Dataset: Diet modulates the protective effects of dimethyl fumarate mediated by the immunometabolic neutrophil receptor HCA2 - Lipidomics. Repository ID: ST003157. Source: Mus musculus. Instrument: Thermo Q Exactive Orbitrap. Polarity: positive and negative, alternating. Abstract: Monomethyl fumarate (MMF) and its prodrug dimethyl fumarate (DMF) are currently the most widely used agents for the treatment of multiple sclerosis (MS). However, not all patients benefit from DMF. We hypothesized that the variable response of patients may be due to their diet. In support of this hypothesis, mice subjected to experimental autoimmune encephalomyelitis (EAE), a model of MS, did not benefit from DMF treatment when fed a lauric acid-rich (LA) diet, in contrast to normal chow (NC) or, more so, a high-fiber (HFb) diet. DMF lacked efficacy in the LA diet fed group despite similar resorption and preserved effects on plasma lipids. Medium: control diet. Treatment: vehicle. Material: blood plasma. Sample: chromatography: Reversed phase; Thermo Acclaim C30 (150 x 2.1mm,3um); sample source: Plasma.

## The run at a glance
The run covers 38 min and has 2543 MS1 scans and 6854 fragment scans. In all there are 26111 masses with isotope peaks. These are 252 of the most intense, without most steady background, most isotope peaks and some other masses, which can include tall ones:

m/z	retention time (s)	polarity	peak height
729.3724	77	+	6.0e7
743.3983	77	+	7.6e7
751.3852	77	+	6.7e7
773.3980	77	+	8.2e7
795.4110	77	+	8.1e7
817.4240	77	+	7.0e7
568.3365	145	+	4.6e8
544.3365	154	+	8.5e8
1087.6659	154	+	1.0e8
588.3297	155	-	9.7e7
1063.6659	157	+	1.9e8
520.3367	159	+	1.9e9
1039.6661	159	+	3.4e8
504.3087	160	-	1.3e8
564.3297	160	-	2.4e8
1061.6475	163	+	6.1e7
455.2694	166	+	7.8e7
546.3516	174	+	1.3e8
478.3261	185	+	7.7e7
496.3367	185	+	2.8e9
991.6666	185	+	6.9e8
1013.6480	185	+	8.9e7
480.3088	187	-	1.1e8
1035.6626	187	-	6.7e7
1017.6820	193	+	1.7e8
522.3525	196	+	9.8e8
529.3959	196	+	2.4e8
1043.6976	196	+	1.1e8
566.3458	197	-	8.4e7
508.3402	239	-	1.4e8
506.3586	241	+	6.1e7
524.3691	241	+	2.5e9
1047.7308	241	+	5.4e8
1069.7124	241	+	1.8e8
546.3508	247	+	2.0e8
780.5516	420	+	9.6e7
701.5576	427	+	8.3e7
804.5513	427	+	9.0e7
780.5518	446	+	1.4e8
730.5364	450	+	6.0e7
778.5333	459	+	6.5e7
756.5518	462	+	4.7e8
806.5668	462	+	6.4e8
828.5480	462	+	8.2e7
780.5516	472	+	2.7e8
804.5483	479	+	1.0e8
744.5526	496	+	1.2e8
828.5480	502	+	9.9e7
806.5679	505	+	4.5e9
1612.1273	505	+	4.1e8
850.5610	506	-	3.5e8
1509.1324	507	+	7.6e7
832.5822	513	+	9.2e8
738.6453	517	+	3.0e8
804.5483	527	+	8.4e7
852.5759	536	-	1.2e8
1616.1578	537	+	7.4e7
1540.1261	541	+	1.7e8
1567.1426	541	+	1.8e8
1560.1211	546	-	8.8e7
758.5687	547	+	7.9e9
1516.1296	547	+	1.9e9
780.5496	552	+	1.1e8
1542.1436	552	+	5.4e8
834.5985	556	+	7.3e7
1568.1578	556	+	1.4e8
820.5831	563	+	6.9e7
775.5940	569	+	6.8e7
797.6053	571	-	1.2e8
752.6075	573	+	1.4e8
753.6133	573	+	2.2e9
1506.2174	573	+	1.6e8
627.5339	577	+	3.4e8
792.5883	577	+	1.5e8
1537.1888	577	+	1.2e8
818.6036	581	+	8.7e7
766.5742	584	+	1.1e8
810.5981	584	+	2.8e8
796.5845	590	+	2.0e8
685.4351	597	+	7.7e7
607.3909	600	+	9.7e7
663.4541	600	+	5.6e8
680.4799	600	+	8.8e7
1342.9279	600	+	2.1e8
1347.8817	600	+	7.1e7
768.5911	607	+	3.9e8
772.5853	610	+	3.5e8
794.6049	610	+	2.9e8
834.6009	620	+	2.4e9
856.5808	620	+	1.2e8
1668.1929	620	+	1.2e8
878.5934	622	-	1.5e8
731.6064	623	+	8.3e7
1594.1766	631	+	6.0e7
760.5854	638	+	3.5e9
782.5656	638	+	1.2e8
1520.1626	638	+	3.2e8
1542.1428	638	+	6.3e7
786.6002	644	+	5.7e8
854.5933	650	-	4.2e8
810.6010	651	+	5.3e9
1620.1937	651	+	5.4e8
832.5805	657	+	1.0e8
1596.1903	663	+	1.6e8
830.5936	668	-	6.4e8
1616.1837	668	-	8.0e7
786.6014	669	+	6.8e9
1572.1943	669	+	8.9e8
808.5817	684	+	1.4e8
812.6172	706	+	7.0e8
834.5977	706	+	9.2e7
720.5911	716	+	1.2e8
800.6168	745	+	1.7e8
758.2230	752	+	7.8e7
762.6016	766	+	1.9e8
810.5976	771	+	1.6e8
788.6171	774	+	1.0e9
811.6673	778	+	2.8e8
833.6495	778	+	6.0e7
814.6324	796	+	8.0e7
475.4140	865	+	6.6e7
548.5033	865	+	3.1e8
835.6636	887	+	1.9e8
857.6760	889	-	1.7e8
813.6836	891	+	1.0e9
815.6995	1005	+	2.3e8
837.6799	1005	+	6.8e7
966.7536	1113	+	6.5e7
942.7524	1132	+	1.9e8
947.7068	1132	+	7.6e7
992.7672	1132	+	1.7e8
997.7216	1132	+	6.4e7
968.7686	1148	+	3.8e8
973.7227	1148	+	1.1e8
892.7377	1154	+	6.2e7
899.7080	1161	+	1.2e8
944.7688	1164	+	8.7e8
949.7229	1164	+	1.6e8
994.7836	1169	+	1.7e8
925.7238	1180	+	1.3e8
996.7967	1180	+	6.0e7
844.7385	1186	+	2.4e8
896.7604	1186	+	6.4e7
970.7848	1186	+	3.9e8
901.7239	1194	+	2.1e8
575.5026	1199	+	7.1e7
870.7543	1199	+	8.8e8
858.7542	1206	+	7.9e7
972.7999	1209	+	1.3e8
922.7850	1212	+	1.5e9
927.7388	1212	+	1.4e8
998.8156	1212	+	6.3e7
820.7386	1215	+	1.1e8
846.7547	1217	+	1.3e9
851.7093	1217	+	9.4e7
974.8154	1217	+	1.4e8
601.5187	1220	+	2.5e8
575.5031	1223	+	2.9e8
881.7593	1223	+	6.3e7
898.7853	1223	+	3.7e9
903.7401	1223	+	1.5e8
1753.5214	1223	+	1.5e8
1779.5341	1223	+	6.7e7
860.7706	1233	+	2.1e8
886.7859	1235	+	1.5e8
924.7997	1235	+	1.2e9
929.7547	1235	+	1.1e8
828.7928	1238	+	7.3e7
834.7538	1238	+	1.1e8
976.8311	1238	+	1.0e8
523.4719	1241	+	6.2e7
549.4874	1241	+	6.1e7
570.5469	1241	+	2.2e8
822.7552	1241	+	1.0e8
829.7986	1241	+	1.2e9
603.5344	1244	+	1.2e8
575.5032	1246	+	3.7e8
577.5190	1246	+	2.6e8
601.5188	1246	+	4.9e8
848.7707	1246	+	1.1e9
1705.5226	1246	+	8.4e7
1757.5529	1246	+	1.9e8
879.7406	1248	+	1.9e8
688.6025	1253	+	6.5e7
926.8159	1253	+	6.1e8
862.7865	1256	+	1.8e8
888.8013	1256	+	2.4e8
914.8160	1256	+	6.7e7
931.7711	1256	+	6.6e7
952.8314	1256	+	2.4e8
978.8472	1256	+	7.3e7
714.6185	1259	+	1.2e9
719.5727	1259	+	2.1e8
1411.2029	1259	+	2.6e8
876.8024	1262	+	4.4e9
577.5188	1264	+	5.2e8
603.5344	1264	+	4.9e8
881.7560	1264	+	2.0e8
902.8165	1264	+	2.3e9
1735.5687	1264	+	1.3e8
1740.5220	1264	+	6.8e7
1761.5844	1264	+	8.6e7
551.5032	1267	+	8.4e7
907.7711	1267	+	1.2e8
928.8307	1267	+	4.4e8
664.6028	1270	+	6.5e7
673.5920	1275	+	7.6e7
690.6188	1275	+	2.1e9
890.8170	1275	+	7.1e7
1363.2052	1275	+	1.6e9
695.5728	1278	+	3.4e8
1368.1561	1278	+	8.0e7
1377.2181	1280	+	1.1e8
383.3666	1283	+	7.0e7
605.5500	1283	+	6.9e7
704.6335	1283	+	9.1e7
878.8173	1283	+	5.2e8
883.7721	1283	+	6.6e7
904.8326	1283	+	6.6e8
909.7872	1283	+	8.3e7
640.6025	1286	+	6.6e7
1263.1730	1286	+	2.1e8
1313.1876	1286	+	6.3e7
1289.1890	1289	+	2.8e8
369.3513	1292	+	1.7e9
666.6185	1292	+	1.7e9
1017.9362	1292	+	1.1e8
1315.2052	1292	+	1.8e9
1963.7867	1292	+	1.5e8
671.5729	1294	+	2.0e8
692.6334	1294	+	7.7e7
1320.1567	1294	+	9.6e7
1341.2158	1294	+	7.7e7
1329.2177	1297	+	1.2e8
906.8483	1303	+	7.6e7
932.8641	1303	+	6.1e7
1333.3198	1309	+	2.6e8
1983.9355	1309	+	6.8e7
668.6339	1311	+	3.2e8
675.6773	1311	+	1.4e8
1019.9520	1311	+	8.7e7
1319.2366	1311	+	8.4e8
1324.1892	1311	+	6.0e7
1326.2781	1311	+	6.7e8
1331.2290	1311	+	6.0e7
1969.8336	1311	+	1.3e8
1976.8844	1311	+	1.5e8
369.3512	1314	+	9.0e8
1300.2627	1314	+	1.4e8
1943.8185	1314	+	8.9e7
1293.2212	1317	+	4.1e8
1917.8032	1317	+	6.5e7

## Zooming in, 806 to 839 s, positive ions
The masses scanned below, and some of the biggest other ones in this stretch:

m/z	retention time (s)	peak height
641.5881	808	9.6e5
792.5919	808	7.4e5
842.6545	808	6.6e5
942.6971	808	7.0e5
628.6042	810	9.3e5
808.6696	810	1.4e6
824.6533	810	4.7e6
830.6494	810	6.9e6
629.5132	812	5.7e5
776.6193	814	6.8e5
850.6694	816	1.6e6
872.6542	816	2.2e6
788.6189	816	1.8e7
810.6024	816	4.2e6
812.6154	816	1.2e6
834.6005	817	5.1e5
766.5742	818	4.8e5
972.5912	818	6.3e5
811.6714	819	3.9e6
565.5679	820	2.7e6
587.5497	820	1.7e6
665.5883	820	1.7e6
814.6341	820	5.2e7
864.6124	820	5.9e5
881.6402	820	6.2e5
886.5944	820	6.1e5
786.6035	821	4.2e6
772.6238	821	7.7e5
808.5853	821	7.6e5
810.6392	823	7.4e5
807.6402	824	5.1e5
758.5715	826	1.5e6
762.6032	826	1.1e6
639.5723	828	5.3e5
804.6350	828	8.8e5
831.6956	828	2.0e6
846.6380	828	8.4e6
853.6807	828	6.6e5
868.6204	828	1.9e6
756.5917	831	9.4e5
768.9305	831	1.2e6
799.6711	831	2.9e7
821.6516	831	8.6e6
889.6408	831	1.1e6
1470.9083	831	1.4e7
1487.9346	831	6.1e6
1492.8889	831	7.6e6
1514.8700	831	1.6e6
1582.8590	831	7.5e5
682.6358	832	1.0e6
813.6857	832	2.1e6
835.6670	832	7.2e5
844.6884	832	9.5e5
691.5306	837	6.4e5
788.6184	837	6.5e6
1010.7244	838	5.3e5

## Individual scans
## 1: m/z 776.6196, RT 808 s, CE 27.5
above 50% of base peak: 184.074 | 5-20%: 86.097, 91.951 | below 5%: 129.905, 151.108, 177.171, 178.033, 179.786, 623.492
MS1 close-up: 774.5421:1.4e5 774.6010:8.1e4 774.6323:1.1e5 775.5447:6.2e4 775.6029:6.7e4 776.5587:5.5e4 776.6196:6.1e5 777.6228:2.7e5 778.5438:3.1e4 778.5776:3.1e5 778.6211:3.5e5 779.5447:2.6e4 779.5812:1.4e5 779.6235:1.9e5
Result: Lipid: PC 35:0 (C43H86NO8P, [M+H]+). Only the total of carbons and double bonds is known.
Fragment ions:
- 86.097 C5H12N+
- 184.074 C5H15NO4P+

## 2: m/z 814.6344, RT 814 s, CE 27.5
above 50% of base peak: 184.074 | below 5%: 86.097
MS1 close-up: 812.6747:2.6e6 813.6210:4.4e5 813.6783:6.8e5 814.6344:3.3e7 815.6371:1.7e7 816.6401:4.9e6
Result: Ion C46H89NO8P+, likely [M+H]+ of C46H88NO8P; structure open. (p = 1.00).
Fragment ions:
- 184.074 C5H15NO4P+

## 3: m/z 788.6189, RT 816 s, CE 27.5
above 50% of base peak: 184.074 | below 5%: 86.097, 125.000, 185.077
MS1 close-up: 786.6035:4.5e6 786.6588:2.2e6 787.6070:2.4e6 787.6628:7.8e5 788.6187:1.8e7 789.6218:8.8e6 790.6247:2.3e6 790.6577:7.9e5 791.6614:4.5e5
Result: Ion C44H87NO8P+, likely [M+H]+ of C44H86NO8P; structure open. (p = 0.99). Class: Glycerophospholipids.
Fragment ions:
- 184.074 C5H15NO4P+

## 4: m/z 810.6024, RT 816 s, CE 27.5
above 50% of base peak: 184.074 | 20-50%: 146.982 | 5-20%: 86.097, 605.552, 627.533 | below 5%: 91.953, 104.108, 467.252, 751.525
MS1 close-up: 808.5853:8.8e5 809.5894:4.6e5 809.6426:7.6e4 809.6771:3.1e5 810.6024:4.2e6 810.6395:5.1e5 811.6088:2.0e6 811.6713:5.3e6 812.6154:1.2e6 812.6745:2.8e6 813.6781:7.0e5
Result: Ion formula C44H86NNaO8P+; adduct and structure open. (p = 0.95).
Fragment ions:
- 86.097 C5H12N+
- 146.982 C2H5NaO4P+

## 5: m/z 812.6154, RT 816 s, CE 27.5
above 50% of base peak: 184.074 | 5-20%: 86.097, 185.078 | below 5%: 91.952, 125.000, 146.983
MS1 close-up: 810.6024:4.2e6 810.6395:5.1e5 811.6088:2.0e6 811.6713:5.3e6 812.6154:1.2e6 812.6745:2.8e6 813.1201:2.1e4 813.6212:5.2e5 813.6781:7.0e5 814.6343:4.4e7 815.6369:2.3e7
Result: Ion C46H87NO8P+, likely [M+H]+ of C46H86NO8P; structure open. (p = 0.99). Class: Glycerophospholipids.
Fragment ions:
- 86.097 C5H12N+
- 184.074 C5H15NO4P+

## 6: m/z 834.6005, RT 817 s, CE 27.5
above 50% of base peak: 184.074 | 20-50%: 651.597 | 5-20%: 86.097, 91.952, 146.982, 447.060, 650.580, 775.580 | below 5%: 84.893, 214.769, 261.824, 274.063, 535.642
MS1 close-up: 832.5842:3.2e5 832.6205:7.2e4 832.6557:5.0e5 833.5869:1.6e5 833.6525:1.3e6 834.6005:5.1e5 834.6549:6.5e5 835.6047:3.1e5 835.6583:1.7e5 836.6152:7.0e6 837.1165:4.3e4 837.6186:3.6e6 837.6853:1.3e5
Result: Ion formula C46H86NNaO8P+; adduct and structure open. This ion alone may not settle the call. (p = 0.93).
Fragment ions:
- 86.097 C5H12N+
- 146.982 C2H5NaO4P+

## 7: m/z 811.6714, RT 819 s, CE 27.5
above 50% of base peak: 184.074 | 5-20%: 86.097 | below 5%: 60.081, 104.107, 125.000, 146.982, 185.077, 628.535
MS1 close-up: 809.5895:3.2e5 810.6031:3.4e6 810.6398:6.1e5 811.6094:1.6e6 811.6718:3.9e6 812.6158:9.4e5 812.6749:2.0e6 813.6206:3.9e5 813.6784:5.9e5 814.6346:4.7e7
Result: Lipid SM 42:3;O2 (C47H91N2O6P, [M+H]+); chains and positions are not fixed. (p = 0.99).
Fragment ions:
- 86.097 C5H12N+
- 184.074 C5H15NO4P+

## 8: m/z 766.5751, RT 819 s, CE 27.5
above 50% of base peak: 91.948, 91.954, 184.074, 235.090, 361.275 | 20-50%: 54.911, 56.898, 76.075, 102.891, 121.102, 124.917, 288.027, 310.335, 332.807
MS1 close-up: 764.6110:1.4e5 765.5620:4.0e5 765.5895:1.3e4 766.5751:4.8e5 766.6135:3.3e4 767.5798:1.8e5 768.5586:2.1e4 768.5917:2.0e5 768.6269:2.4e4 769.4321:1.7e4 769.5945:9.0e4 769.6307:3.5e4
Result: ether phosphatidylcholine; PC O-36:5; C44H80NO7P; [M+H]+.
Fragment ions:
- 76.075 C3H10NO+
- 121.102 C9H13+
- 184.074 C5H15NO4P+
- 288.027 C10H11NO7P+
- 361.275 C23H37O3+

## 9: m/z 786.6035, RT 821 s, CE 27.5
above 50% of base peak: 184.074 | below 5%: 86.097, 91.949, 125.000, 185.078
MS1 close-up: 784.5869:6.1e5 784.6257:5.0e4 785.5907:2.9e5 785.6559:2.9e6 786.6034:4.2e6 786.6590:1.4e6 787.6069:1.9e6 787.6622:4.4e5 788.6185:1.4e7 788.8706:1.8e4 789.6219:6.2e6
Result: [M+H]+ of PC 36:2, C44H84NO8P (rule-based lipid annotation). Sum composition; the individual chains are not resolved.
Fragment ions:
- 184.074 C5H15NO4P+

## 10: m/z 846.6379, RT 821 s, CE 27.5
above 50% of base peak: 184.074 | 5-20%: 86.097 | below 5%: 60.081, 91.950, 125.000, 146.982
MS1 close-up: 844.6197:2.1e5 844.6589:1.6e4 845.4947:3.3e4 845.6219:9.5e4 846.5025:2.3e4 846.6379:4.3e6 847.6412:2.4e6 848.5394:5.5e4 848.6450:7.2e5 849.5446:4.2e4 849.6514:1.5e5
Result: Lipid: PC O-42:7 (C50H88NO7P, [M+H]+). Only the total of carbons and double bonds is known.
Fragment ions:
- 86.097 C5H12N+
- 184.074 C5H15NO4P+

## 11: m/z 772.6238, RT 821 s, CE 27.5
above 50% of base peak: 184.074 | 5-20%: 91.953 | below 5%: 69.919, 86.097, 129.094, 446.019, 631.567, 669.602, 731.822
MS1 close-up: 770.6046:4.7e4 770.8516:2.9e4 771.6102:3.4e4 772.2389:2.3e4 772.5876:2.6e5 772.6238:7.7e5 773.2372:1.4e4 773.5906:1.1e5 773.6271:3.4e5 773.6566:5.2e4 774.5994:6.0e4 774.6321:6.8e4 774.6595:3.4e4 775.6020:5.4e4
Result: [M+H]+ of PC O-36:2, C44H86NO7P (rule-based lipid annotation).
Fragment ions:
- 184.074 C5H15NO4P+
- 631.567 C41H75O4+

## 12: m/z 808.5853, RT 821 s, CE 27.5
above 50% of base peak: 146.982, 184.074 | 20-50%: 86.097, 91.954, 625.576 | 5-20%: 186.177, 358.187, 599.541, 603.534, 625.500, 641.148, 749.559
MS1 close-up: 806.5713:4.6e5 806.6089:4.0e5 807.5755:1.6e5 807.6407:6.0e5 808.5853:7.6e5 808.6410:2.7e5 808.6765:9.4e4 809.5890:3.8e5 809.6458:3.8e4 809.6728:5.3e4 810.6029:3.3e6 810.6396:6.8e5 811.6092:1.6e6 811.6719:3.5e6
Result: Ion formula C44H84NNaO8P+; adduct and structure open. (p = 0.92). Class: Glycerophospholipids. This ion alone may not settle the call.
Fragment ions:
- 86.097 C5H12N+
- 146.982 C2H5NaO4P+
- 625.576 C39H77O5+

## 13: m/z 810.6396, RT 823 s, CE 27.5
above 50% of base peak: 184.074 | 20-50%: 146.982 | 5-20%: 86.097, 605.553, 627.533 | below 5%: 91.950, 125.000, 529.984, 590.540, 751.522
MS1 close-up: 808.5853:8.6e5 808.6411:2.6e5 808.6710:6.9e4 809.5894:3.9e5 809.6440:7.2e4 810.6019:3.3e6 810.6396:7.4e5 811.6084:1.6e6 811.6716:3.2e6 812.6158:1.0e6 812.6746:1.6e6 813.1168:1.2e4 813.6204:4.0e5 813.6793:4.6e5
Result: Ion formula C47H89NO7P+; adduct and structure open. (p = 0.98).
Fragment ions:
- 86.097 C5H12N+
- 184.074 C5H15NO4P+
- 605.553 C39H73O4+
- 627.533 C41H71O4+

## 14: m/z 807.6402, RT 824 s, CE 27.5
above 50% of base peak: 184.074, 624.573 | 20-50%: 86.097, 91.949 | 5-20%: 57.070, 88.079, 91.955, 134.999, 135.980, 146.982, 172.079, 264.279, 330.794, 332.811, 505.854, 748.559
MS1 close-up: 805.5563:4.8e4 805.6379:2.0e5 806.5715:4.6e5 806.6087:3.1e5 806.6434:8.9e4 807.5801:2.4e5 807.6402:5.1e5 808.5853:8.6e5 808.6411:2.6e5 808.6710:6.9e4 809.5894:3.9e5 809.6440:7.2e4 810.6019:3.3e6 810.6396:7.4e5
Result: Ion formula C45H89N2NaO6P+; adduct and structure open. (p = 0.97). Class: Sphingolipids.
Fragment ions:
- 57.070 C4H9+
- 86.097 C5H12N+
- 135.980 C2H3NO4P+
- 146.982 C2H5NaO4P+
- 748.559 C42H80NNaO6P+ (C3H9N lost)

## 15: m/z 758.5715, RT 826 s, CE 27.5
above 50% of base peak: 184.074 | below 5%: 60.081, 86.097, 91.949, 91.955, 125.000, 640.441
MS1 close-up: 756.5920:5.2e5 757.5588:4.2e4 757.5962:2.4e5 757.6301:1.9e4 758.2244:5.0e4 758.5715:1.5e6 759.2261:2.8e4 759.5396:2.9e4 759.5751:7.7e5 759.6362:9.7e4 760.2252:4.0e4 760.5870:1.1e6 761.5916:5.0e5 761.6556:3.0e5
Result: PC 34:2, C42H80NO8P, [M+H]+; phosphatidylcholine by its class-specific fragments. Sum composition; the individual chains are not resolved.
Fragment ions:
- 184.074 C5H15NO4P+

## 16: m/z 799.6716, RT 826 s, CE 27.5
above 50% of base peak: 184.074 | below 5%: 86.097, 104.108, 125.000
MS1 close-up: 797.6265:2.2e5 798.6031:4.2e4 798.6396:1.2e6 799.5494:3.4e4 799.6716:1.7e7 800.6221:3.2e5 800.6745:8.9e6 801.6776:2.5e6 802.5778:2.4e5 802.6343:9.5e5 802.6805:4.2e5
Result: Lipid SM 41:2;O2 (C46H91N2O6P, [M+H]+); chains and positions are not fixed. (p = 0.97).
Fragment ions:
- 184.074 C5H15NO4P+

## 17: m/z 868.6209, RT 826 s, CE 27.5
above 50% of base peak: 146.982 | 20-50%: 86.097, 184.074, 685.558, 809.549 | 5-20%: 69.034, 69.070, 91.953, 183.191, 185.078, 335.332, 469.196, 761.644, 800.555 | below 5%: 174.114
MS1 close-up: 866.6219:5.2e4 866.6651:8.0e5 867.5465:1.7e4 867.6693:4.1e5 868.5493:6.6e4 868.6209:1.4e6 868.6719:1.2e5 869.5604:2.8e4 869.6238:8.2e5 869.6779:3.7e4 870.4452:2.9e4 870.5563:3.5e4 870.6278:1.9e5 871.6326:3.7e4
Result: Comes out with scan 10, and together they fit one molecule, C50H88NO7P, as [M+H]+ there and [M+Na]+ here. Lipid PC O-42:7 (C50H88NO7P, [M+Na]+); chains and positions are not fixed. This ion alone may not settle the call. (p = 0.90).
Fragment ions:
- 69.034 C4H5O+
- 69.070 C5H9+
- 86.097 C5H12N+
- 146.982 C2H5NaO4P+
- 335.332 C23H43O+
- 761.644 C49H86NaO4+
- 800.555 C45H80NNaO7P+ (C5H8 lost)
- 809.549 C47H79NaO7P+ (C3H9N lost)

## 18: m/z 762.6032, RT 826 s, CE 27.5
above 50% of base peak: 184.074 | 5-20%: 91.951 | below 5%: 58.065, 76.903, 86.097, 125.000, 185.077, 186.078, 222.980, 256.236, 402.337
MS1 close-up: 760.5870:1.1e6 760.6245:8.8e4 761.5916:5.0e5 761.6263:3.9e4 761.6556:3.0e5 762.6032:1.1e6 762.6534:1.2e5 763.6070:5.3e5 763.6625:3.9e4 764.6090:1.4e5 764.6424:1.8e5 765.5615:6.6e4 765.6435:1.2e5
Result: [M+H]+ of PC 34:0, C42H84NO8P (rule-based lipid annotation). Only the total of carbons and double bonds is known.
Fragment ions:
- 184.074 C5H15NO4P+

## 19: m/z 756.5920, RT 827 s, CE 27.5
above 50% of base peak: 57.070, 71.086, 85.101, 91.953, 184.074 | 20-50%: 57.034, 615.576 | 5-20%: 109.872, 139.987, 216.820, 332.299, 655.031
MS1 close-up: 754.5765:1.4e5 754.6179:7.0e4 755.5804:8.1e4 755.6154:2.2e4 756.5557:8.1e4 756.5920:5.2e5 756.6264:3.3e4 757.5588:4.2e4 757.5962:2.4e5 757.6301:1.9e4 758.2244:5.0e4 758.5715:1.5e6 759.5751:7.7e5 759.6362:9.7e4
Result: Ion formula C43H83NO7P+; adduct and structure open. (p = 0.95). Class: Glycerophospholipids. A better scan would help confirm this.
Fragment ions:
- 57.034 C3H5O+
- 57.070 C4H9+
- 71.086 C5H11+
- 85.101 C6H13+
- 184.074 C5H15NO4P+
- 615.576 C41H75O3+

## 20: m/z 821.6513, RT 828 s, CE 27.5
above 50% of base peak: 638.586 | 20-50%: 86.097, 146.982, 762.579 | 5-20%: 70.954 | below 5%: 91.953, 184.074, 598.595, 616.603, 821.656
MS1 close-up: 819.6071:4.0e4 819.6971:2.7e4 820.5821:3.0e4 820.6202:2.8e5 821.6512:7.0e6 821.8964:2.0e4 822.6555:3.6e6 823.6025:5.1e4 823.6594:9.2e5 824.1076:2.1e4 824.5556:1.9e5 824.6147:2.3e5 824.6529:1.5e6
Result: Comes out with scan 16, and the two masses fit one molecule, C46H91N2O6P, as [M+H]+ there and [M+Na]+ here. So this ion is probably C46H91N2NaO6P+.
Fragment ions:
- 86.097 C5H12N+
- 146.982 C2H5NaO4P+
- 762.579 C43H82NNaO6P+ (C3H9N lost)
- 821.656 precursor

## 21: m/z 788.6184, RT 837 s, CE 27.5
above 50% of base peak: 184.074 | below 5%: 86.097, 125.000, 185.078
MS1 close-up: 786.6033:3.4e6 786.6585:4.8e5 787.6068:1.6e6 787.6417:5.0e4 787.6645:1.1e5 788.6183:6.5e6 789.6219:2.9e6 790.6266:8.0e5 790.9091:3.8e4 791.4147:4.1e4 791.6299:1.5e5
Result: Ion C44H87NO8P+, likely [M+H]+ of C44H86NO8P; structure open. (p = 0.99). Class: Glycerophospholipids.
Fragment ions:
- 184.074 C5H15NO4P+

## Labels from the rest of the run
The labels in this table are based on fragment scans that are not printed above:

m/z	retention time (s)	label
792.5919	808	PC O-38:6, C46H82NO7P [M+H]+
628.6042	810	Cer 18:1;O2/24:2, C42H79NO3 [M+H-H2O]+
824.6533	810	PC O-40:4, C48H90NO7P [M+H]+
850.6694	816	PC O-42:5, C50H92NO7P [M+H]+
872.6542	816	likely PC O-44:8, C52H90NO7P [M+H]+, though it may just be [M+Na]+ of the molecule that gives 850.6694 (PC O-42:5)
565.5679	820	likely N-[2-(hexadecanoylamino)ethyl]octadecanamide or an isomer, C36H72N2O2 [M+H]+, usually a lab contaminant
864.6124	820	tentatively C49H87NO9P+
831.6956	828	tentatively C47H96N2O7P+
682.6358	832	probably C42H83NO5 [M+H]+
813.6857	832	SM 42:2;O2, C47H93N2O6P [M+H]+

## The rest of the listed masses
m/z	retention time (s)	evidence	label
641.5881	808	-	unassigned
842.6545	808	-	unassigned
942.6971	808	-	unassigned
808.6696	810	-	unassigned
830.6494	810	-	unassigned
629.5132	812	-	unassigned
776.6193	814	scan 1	PC 35:0, C43H86NO8P [M+H]+
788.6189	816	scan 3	probably C44H86NO8P [M+H]+
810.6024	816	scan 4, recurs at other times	C44H86NNaO8P+ (perhaps background, or a peak's tail)
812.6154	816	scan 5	probably C46H86NO8P [M+H]+
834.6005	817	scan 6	probably C46H86NNaO8P+
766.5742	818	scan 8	PC O-36:5, C44H80NO7P [M+H]+
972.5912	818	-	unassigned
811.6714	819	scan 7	SM 42:3;O2, C47H91N2O6P [M+H]+
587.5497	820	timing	probably [M+Na]+ of the molecule that gives 565.5679 (likely N-[2-(hexadecanoylamino)ethyl]octadecanamide or an isomer), usually a lab contaminant
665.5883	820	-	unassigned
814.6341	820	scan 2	probably C46H88NO8P [M+H]+
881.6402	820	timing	probably [M+NH4]+ of the molecule that gives 864.6124 (tentatively C49H86NO9P)
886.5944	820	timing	probably [M+Na]+ of the molecule that gives 864.6124 (tentatively C49H86NO9P)
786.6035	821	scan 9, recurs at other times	PC 36:2, C44H84NO8P [M+H]+ (perhaps background, or a peak's tail)
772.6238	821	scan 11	PC O-36:2, C44H86NO7P [M+H]+
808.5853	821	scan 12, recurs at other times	probably C44H84NNaO8P+ (perhaps background, or a peak's tail)
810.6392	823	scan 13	C47H89NO7P+
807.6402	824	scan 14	C45H89N2NaO6P+
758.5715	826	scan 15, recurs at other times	PC 34:2, C42H80NO8P [M+H]+ (perhaps background, or a peak's tail)
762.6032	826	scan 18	PC 34:0, C42H84NO8P [M+H]+
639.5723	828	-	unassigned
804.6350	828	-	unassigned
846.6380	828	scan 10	PC O-42:7, C50H88NO7P [M+H]+
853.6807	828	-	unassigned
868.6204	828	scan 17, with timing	probably [M+Na]+ of the molecule that gives 846.6380 (PC O-42:7)
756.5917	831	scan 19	probably C43H83NO7P+
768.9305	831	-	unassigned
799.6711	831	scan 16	SM 41:2;O2, C46H91N2O6P [M+H]+
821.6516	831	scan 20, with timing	probably [M+Na]+ of the molecule that gives 799.6711 (SM 41:2;O2)
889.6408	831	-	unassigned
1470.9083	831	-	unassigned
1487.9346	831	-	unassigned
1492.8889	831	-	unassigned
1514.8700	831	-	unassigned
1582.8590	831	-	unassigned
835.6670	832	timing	probably [M+Na]+ of the molecule that gives 813.6857 (SM 42:2;O2)
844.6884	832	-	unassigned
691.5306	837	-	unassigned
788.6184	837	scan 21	probably C44H86NO8P [M+H]+
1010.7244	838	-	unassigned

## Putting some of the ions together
- At 820 s, 2 masses probably come from one molecule, likely N-[2-(hexadecanoylamino)ethyl]octadecanamide or an isomer (C36H72N2O2), usually a lab contaminant: 565.5679 [M+H]+ and 587.5497 [M+Na]+.
- At 820 s, 3 masses probably come from one molecule, C49H86NO9P: 864.6124 [M+H]+, 886.5944 [M+Na]+ and 881.6402 [M+NH4]+.
- At 828 s, 2 masses probably come from one molecule, PC O-42:7 (C50H88NO7P): 846.6380 [M+H]+ and 868.6204 [M+Na]+.
- At 831 s, 2 masses probably come from one molecule, SM 41:2;O2 (C46H91N2O6P): 799.6711 [M+H]+ and 821.6516 [M+Na]+.
- At 832 s, 2 masses probably come from one molecule, SM 42:2;O2 (C47H93N2O6P): 813.6857 [M+H]+ and 835.6670 [M+Na]+.